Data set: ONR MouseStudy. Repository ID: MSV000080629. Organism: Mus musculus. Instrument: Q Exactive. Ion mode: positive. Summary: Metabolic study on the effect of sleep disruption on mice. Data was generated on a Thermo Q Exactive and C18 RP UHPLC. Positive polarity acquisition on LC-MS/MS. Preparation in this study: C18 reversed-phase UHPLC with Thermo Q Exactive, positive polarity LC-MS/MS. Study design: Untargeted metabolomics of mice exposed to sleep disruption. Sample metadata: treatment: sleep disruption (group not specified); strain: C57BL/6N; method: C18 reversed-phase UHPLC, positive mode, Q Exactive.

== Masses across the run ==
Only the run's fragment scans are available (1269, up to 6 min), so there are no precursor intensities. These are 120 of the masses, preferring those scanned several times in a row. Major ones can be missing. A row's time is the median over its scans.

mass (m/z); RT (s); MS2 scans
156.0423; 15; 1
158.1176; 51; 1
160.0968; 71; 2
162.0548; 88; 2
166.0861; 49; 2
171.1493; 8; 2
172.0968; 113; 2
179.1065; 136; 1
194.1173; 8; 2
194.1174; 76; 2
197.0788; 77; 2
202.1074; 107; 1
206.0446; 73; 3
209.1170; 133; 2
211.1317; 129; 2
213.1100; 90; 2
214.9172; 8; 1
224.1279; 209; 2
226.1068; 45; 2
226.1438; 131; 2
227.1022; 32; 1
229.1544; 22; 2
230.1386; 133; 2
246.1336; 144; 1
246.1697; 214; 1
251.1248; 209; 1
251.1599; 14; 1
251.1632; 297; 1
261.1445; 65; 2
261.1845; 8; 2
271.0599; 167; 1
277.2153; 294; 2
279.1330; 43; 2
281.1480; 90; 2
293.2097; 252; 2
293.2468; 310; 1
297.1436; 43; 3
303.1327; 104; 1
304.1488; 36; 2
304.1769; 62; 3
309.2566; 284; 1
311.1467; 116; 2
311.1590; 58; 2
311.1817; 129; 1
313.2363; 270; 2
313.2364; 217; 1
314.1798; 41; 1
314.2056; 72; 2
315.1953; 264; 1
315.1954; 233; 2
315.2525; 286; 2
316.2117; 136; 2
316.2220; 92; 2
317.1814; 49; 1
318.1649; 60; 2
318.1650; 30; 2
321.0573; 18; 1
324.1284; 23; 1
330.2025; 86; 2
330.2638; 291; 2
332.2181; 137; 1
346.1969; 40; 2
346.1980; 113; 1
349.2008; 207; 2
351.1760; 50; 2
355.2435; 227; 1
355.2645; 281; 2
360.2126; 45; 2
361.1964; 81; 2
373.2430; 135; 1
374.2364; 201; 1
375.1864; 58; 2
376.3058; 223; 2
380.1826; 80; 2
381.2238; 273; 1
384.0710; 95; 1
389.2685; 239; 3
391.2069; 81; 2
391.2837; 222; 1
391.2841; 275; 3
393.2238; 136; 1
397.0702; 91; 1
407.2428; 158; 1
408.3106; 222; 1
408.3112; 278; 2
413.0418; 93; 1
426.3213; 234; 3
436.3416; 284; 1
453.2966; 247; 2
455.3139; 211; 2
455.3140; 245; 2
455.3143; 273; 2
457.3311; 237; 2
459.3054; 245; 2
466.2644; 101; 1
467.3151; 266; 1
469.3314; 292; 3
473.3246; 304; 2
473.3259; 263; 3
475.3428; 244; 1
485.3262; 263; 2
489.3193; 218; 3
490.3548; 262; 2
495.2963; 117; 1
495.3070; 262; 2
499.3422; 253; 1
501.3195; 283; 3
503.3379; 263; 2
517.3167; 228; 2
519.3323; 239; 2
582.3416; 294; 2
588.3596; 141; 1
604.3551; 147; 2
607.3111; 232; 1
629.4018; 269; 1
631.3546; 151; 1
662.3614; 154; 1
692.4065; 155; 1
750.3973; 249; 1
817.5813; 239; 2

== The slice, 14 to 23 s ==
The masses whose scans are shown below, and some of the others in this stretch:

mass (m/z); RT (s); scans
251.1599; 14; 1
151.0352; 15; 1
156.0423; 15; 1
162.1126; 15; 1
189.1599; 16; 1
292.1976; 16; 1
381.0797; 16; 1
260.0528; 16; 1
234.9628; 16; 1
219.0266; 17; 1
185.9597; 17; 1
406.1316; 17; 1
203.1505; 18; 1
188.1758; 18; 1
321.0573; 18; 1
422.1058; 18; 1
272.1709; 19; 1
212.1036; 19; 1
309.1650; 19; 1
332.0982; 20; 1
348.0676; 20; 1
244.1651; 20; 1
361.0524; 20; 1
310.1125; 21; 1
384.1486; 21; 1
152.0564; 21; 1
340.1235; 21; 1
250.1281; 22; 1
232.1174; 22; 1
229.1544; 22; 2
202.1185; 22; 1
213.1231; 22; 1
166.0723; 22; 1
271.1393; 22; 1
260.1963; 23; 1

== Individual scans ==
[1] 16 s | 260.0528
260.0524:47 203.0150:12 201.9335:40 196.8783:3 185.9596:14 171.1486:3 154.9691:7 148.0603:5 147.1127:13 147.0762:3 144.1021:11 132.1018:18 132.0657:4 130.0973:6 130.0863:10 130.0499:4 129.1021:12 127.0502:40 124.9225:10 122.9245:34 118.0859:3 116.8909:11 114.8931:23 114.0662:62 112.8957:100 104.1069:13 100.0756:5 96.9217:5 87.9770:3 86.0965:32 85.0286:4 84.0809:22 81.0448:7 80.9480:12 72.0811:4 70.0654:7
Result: Tentative composition C6H15NO8P+. This scan alone may not settle the call. Much of the strong signal is not assigned to this ion.

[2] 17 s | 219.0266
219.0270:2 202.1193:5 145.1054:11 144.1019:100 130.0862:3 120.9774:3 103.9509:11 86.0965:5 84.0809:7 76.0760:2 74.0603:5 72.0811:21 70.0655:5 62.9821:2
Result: Tentative composition C6H12KO6+. This scan alone may not settle the call. Much of the strong signal is not assigned to this ion.

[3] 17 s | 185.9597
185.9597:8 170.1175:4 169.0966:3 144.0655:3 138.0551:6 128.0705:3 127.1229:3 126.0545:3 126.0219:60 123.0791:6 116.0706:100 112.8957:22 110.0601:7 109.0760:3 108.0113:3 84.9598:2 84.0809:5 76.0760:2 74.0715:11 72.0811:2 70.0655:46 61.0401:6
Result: No annotation.

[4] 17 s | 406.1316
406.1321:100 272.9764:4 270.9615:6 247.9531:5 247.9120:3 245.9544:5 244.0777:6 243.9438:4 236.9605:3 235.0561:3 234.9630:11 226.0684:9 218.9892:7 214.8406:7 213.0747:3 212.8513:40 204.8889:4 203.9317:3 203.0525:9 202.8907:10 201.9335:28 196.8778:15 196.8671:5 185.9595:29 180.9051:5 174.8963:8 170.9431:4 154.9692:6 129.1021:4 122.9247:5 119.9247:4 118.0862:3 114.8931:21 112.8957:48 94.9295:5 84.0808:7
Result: Tentative composition C14H25NNaO11+. This scan alone may not settle the call. Much of the strong signal is not assigned to this ion.

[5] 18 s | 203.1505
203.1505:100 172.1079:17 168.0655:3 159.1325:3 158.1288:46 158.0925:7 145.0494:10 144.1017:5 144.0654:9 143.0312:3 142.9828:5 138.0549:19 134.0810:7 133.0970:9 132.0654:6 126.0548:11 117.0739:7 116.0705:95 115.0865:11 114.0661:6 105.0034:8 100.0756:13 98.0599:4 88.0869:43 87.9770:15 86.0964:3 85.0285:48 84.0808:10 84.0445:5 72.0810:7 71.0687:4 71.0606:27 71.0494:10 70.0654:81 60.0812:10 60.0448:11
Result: C8H19N4O2+; most likely C8H18N4O2 as [M+H]+. No structure assigned. Class: Carboxylic acids and derivatives.
Possible structures for C8H18N4O2 [M+H]+ (probability): Symmetric dimethylarginine, CN=C(NC)NCCCC(N)C(=O)O 0.22; other 0.78
Annotated peaks: 203.1505 = C8H19N4O2+ (precursor); 172.1079 = C7H14N3O2+ loss of CH5N; 158.1288 = C7H16N3O+ loss of CH3NO; 158.0925 = C6H12N3O2+ loss of C2H7N; 144.1017 = C7H14NO2+ loss of CH5N3; 133.0970 = C5H13N2O2+ loss of C3H6N2; 116.0705 = C5H10NO2+ loss of C3H9N3; 115.0865 = C5H11N2O+ loss of C3H8N2O; 114.0661 = C4H8N3O+ loss of C4H11NO; 100.0756 = C5H10NO+; 88.0869 = C3H10N3+; 85.0285 = C4H5O2+; 84.0808 = C5H10N+; 84.0445 = C4H6NO+; 72.0810 = C4H10N+; 71.0606 = C3H7N2+; 71.0494 = C4H7O+; 70.0654 = C4H8N+; 60.0812 = C3H10N+; 60.0448 = C2H6NO+

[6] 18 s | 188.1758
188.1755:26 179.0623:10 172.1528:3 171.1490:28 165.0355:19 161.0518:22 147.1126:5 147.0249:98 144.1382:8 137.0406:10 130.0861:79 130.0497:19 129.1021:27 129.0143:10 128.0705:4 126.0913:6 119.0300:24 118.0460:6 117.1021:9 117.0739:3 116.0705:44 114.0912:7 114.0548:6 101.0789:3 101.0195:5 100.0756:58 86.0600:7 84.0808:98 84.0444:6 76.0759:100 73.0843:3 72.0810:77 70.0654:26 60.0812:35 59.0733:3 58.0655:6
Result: Tentatively N1-Acetylspermidine, CC(=O)NCCCNCCCCN or a related isomer (C9H21N3O, [M+H]+).
Possible structures (probability): N1-Acetylspermidine, CC(=O)NCCCNCCCCN as [M+H]+ 0.21; C[N+](C)(C)CC(=O)NCCCCN as [M]+ (in silico) 0.08; other 0.71
Annotated peaks: 188.1755 = C9H22N3O+ (precursor); 171.1490 = C9H19N2O+ loss of NH3; 144.1382 = C8H18NO+ loss of CH4N2; 129.1021 = C6H13N2O+ loss of C3H9N; 117.1021 = C5H13N2O+ loss of C4H9N; 114.0912 = C6H12NO+ loss of C3H10N2; 100.0756 = C5H10NO+ loss of C4H12N2; 86.0600 = C4H8NO+; 84.0808 = C5H10N+; 84.0444 = C4H6NO+; 76.0759 = C3H10NO+; 72.0810 = C4H10N+; 70.0654 = C4H8N+; 60.0812 = C3H10N+; 58.0655 = C3H8N+

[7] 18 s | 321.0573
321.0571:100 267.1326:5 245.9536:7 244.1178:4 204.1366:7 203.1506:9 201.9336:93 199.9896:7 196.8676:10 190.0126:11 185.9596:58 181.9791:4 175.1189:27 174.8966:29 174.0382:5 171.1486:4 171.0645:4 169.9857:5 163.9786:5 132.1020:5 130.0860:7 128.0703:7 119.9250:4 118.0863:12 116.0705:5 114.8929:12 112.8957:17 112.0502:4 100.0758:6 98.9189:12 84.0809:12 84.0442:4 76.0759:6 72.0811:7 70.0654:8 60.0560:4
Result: Fragments with one fitting formula: 118.0863 C5H12NO2+, 116.0705 C5H10NO2+, 100.0758 C5H10NO+, 84.0809 C5H10N+, 76.0759 C3H10NO+, 72.0811 C4H10N+, 70.0654 C4H8N+.

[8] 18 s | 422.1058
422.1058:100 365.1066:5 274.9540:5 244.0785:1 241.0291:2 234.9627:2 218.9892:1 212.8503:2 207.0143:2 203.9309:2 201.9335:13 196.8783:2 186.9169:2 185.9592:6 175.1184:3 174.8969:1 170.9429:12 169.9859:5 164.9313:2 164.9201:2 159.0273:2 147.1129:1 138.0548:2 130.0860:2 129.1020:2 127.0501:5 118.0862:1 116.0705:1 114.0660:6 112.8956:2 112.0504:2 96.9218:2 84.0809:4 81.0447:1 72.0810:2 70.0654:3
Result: Tentative composition C14H25KNO11+. Another ion of the same compound would help confirm this.

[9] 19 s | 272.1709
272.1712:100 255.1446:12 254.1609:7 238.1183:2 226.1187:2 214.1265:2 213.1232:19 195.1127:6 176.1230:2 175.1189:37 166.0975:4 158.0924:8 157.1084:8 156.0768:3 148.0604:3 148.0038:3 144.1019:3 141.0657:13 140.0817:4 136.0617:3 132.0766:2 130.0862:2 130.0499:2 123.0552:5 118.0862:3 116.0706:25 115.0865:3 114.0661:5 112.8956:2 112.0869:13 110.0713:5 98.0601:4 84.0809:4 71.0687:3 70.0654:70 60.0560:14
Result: Neutral formula C11H21N5O3 ([M+H]+); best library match Prolylarginine, SMILES N=C(N)NCCCC(NC(=O)C1CCCN1)C(=O)O. Compound class: Organic acids and derivatives > Carboxylic acids and derivatives.
Annotated peaks: 272.1712 = C11H22N5O3+ (precursor); 255.1446 = C11H19N4O3+ loss of NH3; 254.1609 = C11H20N5O2+ loss of H2O; 226.1187 = C10H16N3O3+ loss of CH6N2; 213.1232 = C10H17N2O3+ (piece *CCCC(NC(=O)C1CCCN1)C(=O)O); 195.1127 = C10H15N2O2+ loss of CH7N3O; 175.1189 = C6H15N4O2+ (piece *NC(CCCNC(=N)N)C(=O)O); 166.0975 = C8H12N3O+; 158.0924 = C6H12N3O2+ (piece *C(CCCNC(=N)N)C(=O)O); 157.1084 = C6H13N4O+; 156.0768 = C6H10N3O2+; 144.1019 = C7H14NO2+; 141.0657 = C6H9N2O2+; 140.0817 = C6H10N3O+; 136.0617 = C5H6N5+; 132.0766 = C4H10N3O2+; 130.0862 = C6H12NO2+; 130.0499 = C5H8NO3+; 123.0552 = C6H7N2O+; 118.0862 = C5H12NO2+; 116.0706 = C5H10NO2+; 115.0865 = C5H11N2O+ (piece *NC(=O)C1CCCN1); 114.0661 = C4H8N3O+; 112.0869 = C5H10N3+; 110.0713 = C5H8N3+; 98.0601 = C5H8NO+ (piece *C(=O)C1CCCN1); 84.0809 = C5H10N+; 70.0654 = C4H8N+ pyrrolinium (proline/pyrrolidine immonium)

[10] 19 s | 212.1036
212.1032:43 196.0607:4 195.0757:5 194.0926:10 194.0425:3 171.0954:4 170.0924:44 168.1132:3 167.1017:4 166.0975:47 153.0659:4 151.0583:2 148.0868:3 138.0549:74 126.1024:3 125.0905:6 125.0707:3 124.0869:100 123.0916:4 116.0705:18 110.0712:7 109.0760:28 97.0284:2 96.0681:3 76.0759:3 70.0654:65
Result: C9H14N3O3+; most likely C9H13N3O3 as [M+H]+. No structure assigned. Class: Carboxylic acids and derivatives.
Possible structures for C9H13N3O3 [M+H]+ (probability): N-Acetyl-1-methyl-histidine, CC(=O)NC(Cc1cn(C)cn1)C(=O)O 0.07; N-Acetyl-3-methylhistidine, CC(=O)NC(Cc1cncn1C)C(=O)O 0.05; other 0.88
Annotated peaks: 212.1032 = C9H14N3O3+ (precursor); 195.0757 = C9H11N2O3+ loss of NH3; 194.0926 = C9H12N3O2+ loss of H2O; 170.0924 = C7H12N3O2+ loss of C2H2O; 166.0975 = C8H12N3O+ loss of CH2O2; 138.0549 = C7H8NO2+ loss of C2H6N2O; 124.0869 = C6H10N3+ loss of C3H4O3; 123.0916 = C7H11N2+ loss of C2H3NO3; 116.0705 = C5H10NO2+ loss of C4H4N2O; 110.0712 = C5H8N3+; 109.0760 = C6H9N2+; 70.0654 = C4H8N+

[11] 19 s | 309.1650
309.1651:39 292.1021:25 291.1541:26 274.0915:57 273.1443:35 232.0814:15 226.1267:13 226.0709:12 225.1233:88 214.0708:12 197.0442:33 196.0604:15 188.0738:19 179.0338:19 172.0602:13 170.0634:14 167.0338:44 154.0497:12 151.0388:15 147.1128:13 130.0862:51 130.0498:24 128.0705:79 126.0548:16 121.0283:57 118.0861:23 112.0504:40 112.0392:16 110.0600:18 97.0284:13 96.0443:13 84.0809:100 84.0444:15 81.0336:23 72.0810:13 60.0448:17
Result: [M+H]+ of C12H24N2O7; best candidate, uncertain: fructosyl-lysine, NC(CCCCNCC(=O)C(O)C(O)C(O)CO)C(=O)O. Class: Carboxylic acids and derivatives.
Possible structures for C12H24N2O7 [M+H]+ (probability): fructosyl-lysine, NC(CCCCNCC(=O)C(O)C(O)C(O)CO)C(=O)O 0.56; NC(CCCCNCC1(O)OCC(O)C(O)C1O)C(=O)O 0.04; other 0.40
Annotated peaks: 309.1651 = C12H25N2O7+ (precursor); 291.1541 = C12H23N2O6+ loss of H2O; 273.1443 = C12H21N2O5+ loss of 2 H2O; 232.0814 = C9H14NO6+; 225.1233 = C11H17N2O3+; 214.0708 = C9H12NO5+; 196.0604 = C9H10NO4+; 167.0338 = C8H7O4+; 154.0497 = C7H8NO3+; 151.0388 = C8H7O3+; 147.1128 = C6H15N2O2+; 130.0862 = C6H12NO2+; 130.0498 = C5H8NO3+; 128.0705 = C6H10NO2+; 126.0548 = C6H8NO2+; 121.0283 = C7H5O2+; 118.0861 = C5H12NO2+; 112.0392 = C5H6NO2+; 110.0600 = C6H8NO+; 97.0284 = C5H5O2+; 96.0443 = C5H6NO+; 84.0809 = C5H10N+; 84.0444 = C4H6NO+; 81.0336 = C5H5O+; 72.0810 = C4H10N+; 60.0448 = C2H6NO+

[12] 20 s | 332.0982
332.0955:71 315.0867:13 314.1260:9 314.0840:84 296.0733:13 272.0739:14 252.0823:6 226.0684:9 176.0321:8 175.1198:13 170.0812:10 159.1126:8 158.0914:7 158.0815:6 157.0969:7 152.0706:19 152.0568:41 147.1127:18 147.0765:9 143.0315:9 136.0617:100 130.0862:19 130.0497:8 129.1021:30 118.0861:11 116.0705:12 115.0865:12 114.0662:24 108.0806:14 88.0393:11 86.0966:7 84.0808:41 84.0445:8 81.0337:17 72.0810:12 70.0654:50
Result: Fragments with one fitting formula: 158.0914 C6H12N3O2+, 158.0815 C7H12NO3+, 147.0765 C5H11N2O3+, 130.0497 C5H8NO3+, 118.0861 C5H12NO2+, 116.0705 C5H10NO2+, 115.0865 C5H11N2O+, 108.0806 C7H10N+, 88.0393 C3H6NO2+, 86.0966 C5H12N+, 84.0808 C5H10N+, 84.0445 C4H6NO+, 81.0337 C5H5O+, 72.0810 C4H10N+, 70.0654 C4H8N+. Often a marker: 84.0808 (lysine or pipecolate immonium), 70.0654 (proline immonium); isomers are possible.

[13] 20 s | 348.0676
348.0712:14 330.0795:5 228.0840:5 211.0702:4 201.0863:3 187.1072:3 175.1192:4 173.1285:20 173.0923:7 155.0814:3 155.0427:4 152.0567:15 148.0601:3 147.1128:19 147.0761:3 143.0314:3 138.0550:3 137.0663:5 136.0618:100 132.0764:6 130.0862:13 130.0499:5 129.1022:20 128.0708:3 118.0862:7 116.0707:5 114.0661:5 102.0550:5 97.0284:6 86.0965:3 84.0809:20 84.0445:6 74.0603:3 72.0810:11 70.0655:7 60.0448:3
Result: Tentatively adenosine 5'-monophosphate, Nc1ncnc2c1ncn2C1OC(COP(=O)(O)O)C(O)C1O or a related isomer (C10H14N5O7P, [M+H]+). This scan alone may not settle the call.
Possible structures for C10H14N5O7P [M+H]+ (probability): adenosine 5'-monophosphate, Nc1ncnc2c1ncn2C1OC(COP(=O)(O)O)C(O)C1O 0.07; 2'-Adenylic acid, Nc1ncnc2c1ncn2C1OC(CO)C(O)C1OP(=O)(O)O 0.06; 3'-AMP, Nc1ncnc2c1ncn2C1OC(CO)C(OP(=O)(O)O)C1O 0.03; other 0.84
Annotated peaks: 348.0712 = C10H15N5O7P+ (precursor); 173.0923 = C7H13N2O3+; 152.0567 = C5H6N5O+; 136.0618 = C5H6N5+; 132.0764 = C4H10N3O2+; 130.0862 = C6H12NO2+; 130.0499 = C5H8NO3+; 129.1022 = C6H13N2O+; 118.0862 = C5H12NO2+; 116.0707 = C5H10NO2+; 114.0661 = C4H8N3O+; 102.0550 = C4H8NO2+; 97.0284 = C5H5O2+; 84.0809 = C5H10N+; 84.0445 = C4H6NO+; 72.0810 = C4H10N+; 70.0655 = C4H8N+

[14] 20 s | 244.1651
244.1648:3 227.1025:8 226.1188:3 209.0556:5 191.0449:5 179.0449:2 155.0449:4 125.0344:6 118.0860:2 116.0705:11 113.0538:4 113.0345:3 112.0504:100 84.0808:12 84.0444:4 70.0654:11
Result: Tentatively Lysylproline, NCCCCC(N)C(=O)N1CCCC1C(=O)O or a related isomer (C11H21N3O3, [M+H]+). Class: Carboxylic acids and derivatives.
Possible structures for C11H21N3O3 [M+H]+ (probability): Lysylproline, NCCCCC(N)C(=O)N1CCCC1C(=O)O 0.23; other 0.77
Annotated peaks: 244.1648 = C11H22N3O3+ (precursor); 125.0344 = C5H5N2O2+; 116.0705 = C5H10NO2+; 112.0504 = C4H6N3O+; 84.0808 = C5H10N+; 84.0444 = C4H6NO+; 70.0654 = C4H8N+

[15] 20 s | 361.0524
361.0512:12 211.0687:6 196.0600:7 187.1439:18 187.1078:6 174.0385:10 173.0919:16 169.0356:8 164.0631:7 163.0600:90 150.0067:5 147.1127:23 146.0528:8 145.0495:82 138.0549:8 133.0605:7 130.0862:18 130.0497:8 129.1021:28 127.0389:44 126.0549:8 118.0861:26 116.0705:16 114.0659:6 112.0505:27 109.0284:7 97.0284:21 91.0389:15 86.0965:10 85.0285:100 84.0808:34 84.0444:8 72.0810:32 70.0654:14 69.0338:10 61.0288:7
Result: Fragments with one fitting formula: 173.0919 C7H13N2O3+, 147.1127 C6H15N2O2+, 130.0497 C5H8NO3+, 118.0861 C5H12NO2+, 116.0705 C5H10NO2+, 114.0659 C4H8N3O+, 91.0389 C3H7O3+, 86.0965 C5H12N+, 85.0285 C4H5O2+, 84.0808 C5H10N+, 84.0444 C4H6NO+, 72.0810 C4H10N+, 70.0654 C4H8N+, 69.0338 C4H5O+, 61.0288 C2H5O2+. Often a marker: 84.0808 (lysine or pipecolate immonium); isomers are possible.

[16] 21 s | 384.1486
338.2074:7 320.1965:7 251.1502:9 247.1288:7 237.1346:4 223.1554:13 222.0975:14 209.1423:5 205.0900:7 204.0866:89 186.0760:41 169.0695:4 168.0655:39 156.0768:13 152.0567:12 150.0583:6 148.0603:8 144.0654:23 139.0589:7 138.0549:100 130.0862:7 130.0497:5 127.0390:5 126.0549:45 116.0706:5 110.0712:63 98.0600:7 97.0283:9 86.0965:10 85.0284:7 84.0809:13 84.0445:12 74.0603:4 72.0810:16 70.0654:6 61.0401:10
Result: Gal.beta.1-4GlcNAc, CC(=O)NC1C(O)OC(CO)C(OC2OC(CO)C(O)C(O)C2O)C1O or a close isomer (C14H25NO11, [M+H]+). Class: Organooxygen compounds.
Possible structures for C14H25NO11 [M+H]+ (probability): Gal.beta.1-4GlcNAc, CC(=O)NC1C(O)OC(CO)C(OC2OC(CO)C(O)C(O)C2O)C1O 0.26; Glycan Lacto-N-biose, CC(=O)NC1C(O)OC(CO)C(O)C1OC1OC(CO)C(O)C(O)C1O 0.14; beta-Galp-(1->6)-GlcNAcp, CC(=O)NC1C(O)OC(COC2OC(CO)C(O)C(O)C2O)C(O)C1O 0.07; beta-GalpNAc-(1->2)-Galp, CC(=O)NC1C(OC2C(O)OC(CO)C(O)C2O)OC(CO)C(O)C1O 0.03; other 0.50
Annotated peaks: 251.1502 = C11H23O6+; 237.1346 = C10H21O6+; 222.0975 = C8H16NO6+; 204.0866 = C8H14NO5+; 186.0760 = C8H12NO4+; 168.0655 = C8H10NO3+; 148.0603 = C5H10NO4+; 144.0654 = C6H10NO3+; 138.0549 = C7H8NO2+; 130.0862 = C6H12NO2+; 130.0497 = C5H8NO3+; 127.0390 = C6H7O3+; 126.0549 = C6H8NO2+; 116.0706 = C5H10NO2+; 98.0600 = C5H8NO+; 97.0283 = C5H5O2+; 86.0965 = C5H12N+; 85.0284 = C4H5O2+; 84.0809 = C5H10N+; 84.0445 = C4H6NO+; 74.0603 = C3H8NO+; 72.0810 = C4H10N+; 70.0654 = C4H8N+

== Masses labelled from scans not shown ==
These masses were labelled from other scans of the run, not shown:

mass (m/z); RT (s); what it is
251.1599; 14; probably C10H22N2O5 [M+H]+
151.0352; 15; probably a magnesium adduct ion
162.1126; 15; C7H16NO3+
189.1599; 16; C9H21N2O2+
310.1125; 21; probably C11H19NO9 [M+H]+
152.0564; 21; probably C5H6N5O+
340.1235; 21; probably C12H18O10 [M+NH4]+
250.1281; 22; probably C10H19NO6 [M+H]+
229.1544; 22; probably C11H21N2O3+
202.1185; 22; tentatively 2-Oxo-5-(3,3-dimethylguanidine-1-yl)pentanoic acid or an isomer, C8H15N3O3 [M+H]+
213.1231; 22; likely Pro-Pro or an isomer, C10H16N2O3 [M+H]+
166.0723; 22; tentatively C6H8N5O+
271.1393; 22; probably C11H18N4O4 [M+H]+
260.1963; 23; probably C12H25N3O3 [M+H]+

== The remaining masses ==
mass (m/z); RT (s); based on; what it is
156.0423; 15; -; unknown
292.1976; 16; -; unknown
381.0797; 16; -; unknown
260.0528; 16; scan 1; tentatively C6H15NO8P+ (the spectrum may be mixed)
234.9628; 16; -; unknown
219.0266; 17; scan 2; tentatively C6H12KO6+ (the spectrum may be mixed)
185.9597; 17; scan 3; unknown
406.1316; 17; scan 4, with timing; probably [M+Na]+ of the molecule that gives 384.1486 (Gal.beta.1-4GlcNAc or an isomer)
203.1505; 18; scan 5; probably C8H18N4O2 [M+H]+
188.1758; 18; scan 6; tentatively N1-Acetylspermidine or an isomer, C9H21N3O [M+H]+
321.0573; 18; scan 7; unknown
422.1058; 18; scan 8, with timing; probably [M+K]+ of the molecule that gives 384.1486 (Gal.beta.1-4GlcNAc or an isomer)
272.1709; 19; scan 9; putatively Prolylarginine, C11H21N5O3 [M+H]+
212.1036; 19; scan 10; probably C9H13N3O3 [M+H]+
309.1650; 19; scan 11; tentatively fructosyl-lysine, C12H24N2O7 [M+H]+
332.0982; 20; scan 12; unknown
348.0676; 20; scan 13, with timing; tentatively adenosine 5'-monophosphate or an isomer, C10H14N5O7P [M+H]+, though it may just be [M+K]+ of the molecule that gives 310.1125 (C11H19NO9)
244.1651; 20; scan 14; tentatively Lysylproline or an isomer, C11H21N3O3 [M+H]+
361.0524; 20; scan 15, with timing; probably [M+K]+ of the molecule that gives 340.1235 (C12H18O10)
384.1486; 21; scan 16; Gal.beta.1-4GlcNAc or an isomer, C14H25NO11 [M+H]+
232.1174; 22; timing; probably [M+H-H2O]+ of the molecule that gives 250.1281 (C10H19NO6)

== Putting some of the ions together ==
- At 21 s, 3 masses probably come from one molecule, Gal.beta.1-4GlcNAc or an isomer (C14H25NO11): 384.1486 [M+H]+, 406.1316 [M+Na]+ and 422.1058 [M+K]+.
- At 21 s, 2 masses probably come from one molecule, C12H18O10: 340.1235 [M+NH4]+ and 361.0524 [M+K]+.
- At 22 s, 2 masses probably come from one molecule, C10H19NO6: 250.1281 [M+H]+ and 232.1174 [M+H-H2O]+.